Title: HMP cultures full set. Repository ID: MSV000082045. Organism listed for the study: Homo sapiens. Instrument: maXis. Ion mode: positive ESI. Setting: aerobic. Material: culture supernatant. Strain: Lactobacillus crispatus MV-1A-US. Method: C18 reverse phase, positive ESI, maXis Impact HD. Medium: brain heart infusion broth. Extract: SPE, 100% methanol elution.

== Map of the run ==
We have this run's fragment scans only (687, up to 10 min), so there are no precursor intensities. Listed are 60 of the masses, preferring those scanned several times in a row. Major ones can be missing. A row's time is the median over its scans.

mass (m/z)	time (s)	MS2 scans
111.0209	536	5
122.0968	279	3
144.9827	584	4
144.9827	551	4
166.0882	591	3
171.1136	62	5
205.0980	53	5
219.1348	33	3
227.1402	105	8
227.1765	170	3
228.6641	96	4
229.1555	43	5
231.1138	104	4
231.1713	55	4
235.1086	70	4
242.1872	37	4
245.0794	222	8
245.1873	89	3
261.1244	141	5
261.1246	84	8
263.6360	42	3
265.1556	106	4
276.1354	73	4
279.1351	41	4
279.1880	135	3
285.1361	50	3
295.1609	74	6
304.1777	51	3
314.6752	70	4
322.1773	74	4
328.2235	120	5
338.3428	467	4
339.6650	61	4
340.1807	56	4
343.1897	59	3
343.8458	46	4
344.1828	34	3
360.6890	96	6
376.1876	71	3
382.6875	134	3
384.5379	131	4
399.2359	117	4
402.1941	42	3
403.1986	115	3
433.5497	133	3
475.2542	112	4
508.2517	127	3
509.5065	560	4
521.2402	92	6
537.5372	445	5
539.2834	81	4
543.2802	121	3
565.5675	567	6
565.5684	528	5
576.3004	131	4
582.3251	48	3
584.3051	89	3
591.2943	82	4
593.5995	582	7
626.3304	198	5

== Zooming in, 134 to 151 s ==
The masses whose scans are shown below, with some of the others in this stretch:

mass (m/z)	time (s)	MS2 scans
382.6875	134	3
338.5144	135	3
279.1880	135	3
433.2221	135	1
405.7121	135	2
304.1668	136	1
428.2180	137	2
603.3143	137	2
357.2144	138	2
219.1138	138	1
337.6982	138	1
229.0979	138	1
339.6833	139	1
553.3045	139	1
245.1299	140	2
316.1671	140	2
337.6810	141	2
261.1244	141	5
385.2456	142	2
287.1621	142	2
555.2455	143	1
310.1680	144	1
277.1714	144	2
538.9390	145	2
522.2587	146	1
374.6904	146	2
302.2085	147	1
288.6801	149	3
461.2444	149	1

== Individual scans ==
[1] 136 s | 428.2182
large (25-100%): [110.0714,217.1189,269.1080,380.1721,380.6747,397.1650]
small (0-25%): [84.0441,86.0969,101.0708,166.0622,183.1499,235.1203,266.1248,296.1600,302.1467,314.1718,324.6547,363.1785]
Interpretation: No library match. No confident formula. Fragments with one fitting formula: 101.0708 C4H9N2O+, 86.0969 C5H12N+, 84.0441 C4H6NO+. Possible markers: 86.0969 (leucine or isoleucine immonium), 84.0441 (glutamate or glutamine fragment).

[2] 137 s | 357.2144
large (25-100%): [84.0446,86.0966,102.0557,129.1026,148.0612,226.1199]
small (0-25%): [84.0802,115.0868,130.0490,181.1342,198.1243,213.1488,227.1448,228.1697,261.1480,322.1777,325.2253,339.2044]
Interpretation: Likely formula C16H28N4O5 ([M+H]+, ion C16H29N4O5+).
Assigned peaks: 84.0446 C4H6NO+; 84.0802 C5H10N+; 86.0966 C5H12N+; 102.0557 C4H8NO2+; 115.0868 C5H11N2O+; 129.1026 C6H13N2O+; 148.0612 C5H10NO4+; 181.1342 C10H17N2O+; 198.1243 C9H16N3O2+; 213.1488 C12H21O3+; 226.1199 C10H16N3O3+; 228.1697 C11H22N3O2+; 261.1480 C14H19N3O2+•; 322.1777 C16H24N3O4+; 339.2044 C16H27N4O4+

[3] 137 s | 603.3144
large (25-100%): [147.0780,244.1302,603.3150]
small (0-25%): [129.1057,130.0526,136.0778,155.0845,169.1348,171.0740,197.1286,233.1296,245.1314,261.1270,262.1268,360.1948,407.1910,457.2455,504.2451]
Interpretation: [M+H]+ of C29H42N6O8; probably CC(C)C(N)C(=O)N1CCCC1C(=O)NC(Cc1ccc(O)cc1)C(=O)N1CCCC1C(=O)NC(CCC(N)=O)C(=O)O or a near isomer. Likely class: Polypeptides.
Assigned peaks: 130.0526 C8H6N2+•; 169.1348 C9H17N2O+; 197.1286 C10H17N2O2+; 233.1296 C13H17N2O2+; 244.1302 C10H18N3O4+; 261.1270 C19H17O+; 457.2455 C24H33N4O5+; 504.2451 C24H34N5O7+; 603.3150 precursor

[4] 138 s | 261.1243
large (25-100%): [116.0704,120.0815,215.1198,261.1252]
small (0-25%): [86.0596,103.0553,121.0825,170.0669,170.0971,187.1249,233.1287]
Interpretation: [M+H]+ of C14H16N2O3; probably cyclo(-L-Phe-D-6-Hyp), O=C1C(Cc2ccccc2)N=C(O)C2(O)CCCN12 or a near isomer.
Assigned peaks: 86.0596 C4H8NO+; 103.0553 C8H7+; 116.0704 C5H10NO2+; 170.0971 C12H12N+; 215.1198 C13H15N2O+; 233.1287 C13H17N2O2+; 261.1252 precursor

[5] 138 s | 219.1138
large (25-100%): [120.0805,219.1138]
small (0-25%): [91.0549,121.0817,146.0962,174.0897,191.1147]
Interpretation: Composition C12H15N2O2+; not identified further. Likely class: Carboxylic acids and derivatives.
Assigned peaks: 91.0549 C7H7+; 146.0962 C10H12N+; 219.1138 precursor
Structure candidates for C12H14N2O2 [M+H]+, most likely first: Cyclo(L-Phe-Ala), CC1NC(=O)C(Cc2ccccc2)NC1=O (0.46); other (0.54)

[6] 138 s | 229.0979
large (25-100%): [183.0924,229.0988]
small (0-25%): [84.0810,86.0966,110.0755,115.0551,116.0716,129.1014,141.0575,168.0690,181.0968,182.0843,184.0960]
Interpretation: Likely formula C13H12N2O2 ([M+H]+, ion C13H13N2O2+).
Assigned peaks: 115.0551 C9H7+; 168.0690 C11H8N2+•; 182.0843 C12H10N2+•; 183.0924 C12H11N2+; 229.0988 precursor

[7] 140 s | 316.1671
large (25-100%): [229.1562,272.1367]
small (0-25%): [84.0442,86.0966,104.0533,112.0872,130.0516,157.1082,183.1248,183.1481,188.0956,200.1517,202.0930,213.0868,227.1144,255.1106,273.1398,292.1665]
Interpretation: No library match. No confident formula. Fragments with one fitting formula: 86.0966 C5H12N+, 84.0442 C4H6NO+.

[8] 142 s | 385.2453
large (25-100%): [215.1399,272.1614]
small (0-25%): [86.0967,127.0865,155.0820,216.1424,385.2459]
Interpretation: Likely formula C18H32N4O5 ([M+H]+, ion C18H33N4O5+).
Assigned peaks: 86.0967 C5H12N+; 127.0865 C6H11N2O+; 155.0820 C7H11N2O2+; 215.1399 C10H19N2O3+; 272.1614 C12H22N3O4+; 385.2459 precursor
Structure candidates for C18H32N4O5 [M+H]+, most likely first: CCC(C)C(N)C(=O)NCC(=O)N1CCCC1C(=O)NC(C(=O)O)C(C)C (in silico) (0.11); CC(C)CC(N)C(=O)NCC(=O)N1CCCC1C(=O)NC(C(=O)O)C(C)C (in silico) (0.11); other (0.78)

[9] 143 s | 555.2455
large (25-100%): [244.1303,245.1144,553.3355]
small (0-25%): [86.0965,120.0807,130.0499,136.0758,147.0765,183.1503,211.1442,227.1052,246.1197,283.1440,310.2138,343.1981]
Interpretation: Likely formula C28H34N4O8 ([M+H]+, ion C28H35N4O8+).
Assigned peaks: 86.0965 C5H12N+; 130.0499 C5H8NO3+; 136.0758 C8H10NO+; 147.0765 C5H11N2O3+; 183.1503 C10H19N2O+; 211.1442 C11H19N2O2+; 244.1303 C10H18N3O4+; 245.1144 C10H17N2O5+; 283.1440 C17H19N2O2+; 310.2138 C16H28N3O3+; 343.1981 C15H27N4O5+
Structure candidates for C28H34N4O8 [M+H]+, most likely first: NC(Cc1ccccc1)C(=O)NC(Cc1ccc(O)cc1)C(=O)N1CCCC1C(=O)NC(CCC(=O)O)C(=O)O (in silico) (0.21); other (0.79)

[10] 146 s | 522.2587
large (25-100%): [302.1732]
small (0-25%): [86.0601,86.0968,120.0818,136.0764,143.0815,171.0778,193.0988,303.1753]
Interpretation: Likely formula C24H35N5O8 ([M+H]+, ion C24H36N5O8+).
Assigned peaks: 86.0601 C4H8NO+; 86.0968 C5H12N+; 136.0764 C8H10NO+; 143.0815 C6H11N2O2+; 171.0778 C7H11N2O3+; 193.0988 C10H13N2O2+

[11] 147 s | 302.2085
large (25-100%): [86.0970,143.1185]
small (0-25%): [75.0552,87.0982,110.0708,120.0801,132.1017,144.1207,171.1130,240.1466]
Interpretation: Likely formula C14H27N3O4 ([M+H]+, ion C14H28N3O4+).
Assigned peaks: 75.0552 C2H7N2O+; 86.0970 C5H12N+; 110.0708 C5H8N3+; 132.1017 C6H14NO2+; 143.1185 C7H15N2O+; 171.1130 C8H15N2O2+
Structure candidates for C14H27N3O4 [M+H]+, most likely first: Gly-Ile-Ile, CCC(C)C(NC(=O)C(NC(=O)CN)C(C)CC)C(=O)O (0.17); Gly-Leu-Ile, CCC(C)C(NC(=O)C(CC(C)C)NC(=O)CN)C(=O)O (0.05); Gly-Ile-Leu, CCC(C)C(NC(=O)CN)C(=O)NC(CC(C)C)C(=O)O (0.04); other (0.74)

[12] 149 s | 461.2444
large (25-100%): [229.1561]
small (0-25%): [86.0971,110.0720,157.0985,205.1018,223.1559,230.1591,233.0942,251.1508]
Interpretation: Composition C20H37N4O6S+; not identified further.
Assigned peaks: 86.0971 C5H12N+; 110.0720 C5H8N3+; 157.0985 C7H13N2O2+; 229.1561 C11H21N2O3+

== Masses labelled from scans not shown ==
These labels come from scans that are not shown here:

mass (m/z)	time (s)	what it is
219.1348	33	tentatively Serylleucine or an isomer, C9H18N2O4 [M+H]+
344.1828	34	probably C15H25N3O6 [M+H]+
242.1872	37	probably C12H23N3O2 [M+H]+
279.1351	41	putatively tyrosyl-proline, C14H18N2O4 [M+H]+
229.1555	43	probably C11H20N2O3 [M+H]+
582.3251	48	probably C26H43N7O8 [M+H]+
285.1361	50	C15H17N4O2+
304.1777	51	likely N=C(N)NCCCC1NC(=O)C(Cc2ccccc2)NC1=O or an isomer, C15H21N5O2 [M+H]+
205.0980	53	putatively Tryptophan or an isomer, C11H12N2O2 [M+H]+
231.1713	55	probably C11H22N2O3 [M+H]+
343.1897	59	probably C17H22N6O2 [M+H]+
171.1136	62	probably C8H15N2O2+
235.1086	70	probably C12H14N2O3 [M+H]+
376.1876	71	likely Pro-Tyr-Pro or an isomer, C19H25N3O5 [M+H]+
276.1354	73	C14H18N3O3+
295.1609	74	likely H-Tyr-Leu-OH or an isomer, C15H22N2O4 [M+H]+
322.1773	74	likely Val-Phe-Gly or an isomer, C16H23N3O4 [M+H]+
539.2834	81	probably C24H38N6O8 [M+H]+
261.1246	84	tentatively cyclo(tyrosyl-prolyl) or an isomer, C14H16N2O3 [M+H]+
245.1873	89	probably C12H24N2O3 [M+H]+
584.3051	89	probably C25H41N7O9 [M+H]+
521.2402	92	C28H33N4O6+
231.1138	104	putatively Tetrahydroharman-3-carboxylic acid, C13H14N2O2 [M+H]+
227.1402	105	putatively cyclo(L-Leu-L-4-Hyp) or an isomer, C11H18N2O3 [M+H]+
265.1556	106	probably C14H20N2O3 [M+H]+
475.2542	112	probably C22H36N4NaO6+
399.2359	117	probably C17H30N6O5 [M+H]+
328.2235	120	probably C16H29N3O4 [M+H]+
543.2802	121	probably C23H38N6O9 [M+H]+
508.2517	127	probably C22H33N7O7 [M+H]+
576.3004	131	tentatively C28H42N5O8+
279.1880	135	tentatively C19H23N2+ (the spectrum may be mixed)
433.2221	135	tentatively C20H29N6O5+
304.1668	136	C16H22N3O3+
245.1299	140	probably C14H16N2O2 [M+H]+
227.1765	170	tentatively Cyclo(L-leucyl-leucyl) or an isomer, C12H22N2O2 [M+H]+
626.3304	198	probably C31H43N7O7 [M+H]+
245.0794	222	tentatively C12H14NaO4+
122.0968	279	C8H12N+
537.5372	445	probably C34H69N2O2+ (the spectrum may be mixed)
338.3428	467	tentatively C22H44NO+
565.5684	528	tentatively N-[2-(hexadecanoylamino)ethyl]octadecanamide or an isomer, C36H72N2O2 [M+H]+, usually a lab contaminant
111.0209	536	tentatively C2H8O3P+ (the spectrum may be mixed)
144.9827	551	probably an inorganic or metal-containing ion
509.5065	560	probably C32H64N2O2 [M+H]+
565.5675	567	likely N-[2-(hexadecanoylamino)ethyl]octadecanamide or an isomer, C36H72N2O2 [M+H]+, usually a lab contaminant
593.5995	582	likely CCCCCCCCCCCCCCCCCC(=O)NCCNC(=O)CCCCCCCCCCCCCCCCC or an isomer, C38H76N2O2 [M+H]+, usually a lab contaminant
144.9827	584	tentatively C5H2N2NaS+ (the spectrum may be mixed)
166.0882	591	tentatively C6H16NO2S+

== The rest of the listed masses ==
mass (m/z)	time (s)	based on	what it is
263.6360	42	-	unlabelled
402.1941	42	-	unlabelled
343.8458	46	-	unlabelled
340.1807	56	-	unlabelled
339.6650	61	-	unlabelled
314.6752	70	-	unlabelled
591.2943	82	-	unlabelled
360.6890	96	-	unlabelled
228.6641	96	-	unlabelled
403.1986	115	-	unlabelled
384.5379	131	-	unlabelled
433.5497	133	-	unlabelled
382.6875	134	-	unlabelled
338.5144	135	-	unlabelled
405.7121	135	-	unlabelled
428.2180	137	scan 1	unlabelled
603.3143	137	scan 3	likely CC(C)C(N)C(=O)N1CCCC1C(=O)NC(Cc1ccc(O)cc1)C(=O)N1CCCC1C(=O)NC(CCC(N)=O)C(=O)O or an isomer, C29H42N6O8 [M+H]+
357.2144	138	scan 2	probably C16H28N4O5 [M+H]+
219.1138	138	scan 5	C12H15N2O2+
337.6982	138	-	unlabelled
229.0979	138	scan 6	probably C13H12N2O2 [M+H]+
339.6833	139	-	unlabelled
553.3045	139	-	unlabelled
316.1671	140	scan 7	unlabelled
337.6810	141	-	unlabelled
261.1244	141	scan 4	likely cyclo(-L-Phe-D-6-Hyp) or an isomer, C14H16N2O3 [M+H]+
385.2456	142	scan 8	probably C18H32N4O5 [M+H]+
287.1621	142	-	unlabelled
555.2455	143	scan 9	probably C28H34N4O8 [M+H]+
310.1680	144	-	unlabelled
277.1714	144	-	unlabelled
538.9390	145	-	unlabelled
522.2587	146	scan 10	probably C24H35N5O8 [M+H]+
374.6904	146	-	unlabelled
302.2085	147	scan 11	probably C14H27N3O4 [M+H]+
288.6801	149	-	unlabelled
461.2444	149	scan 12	C20H37N4O6S+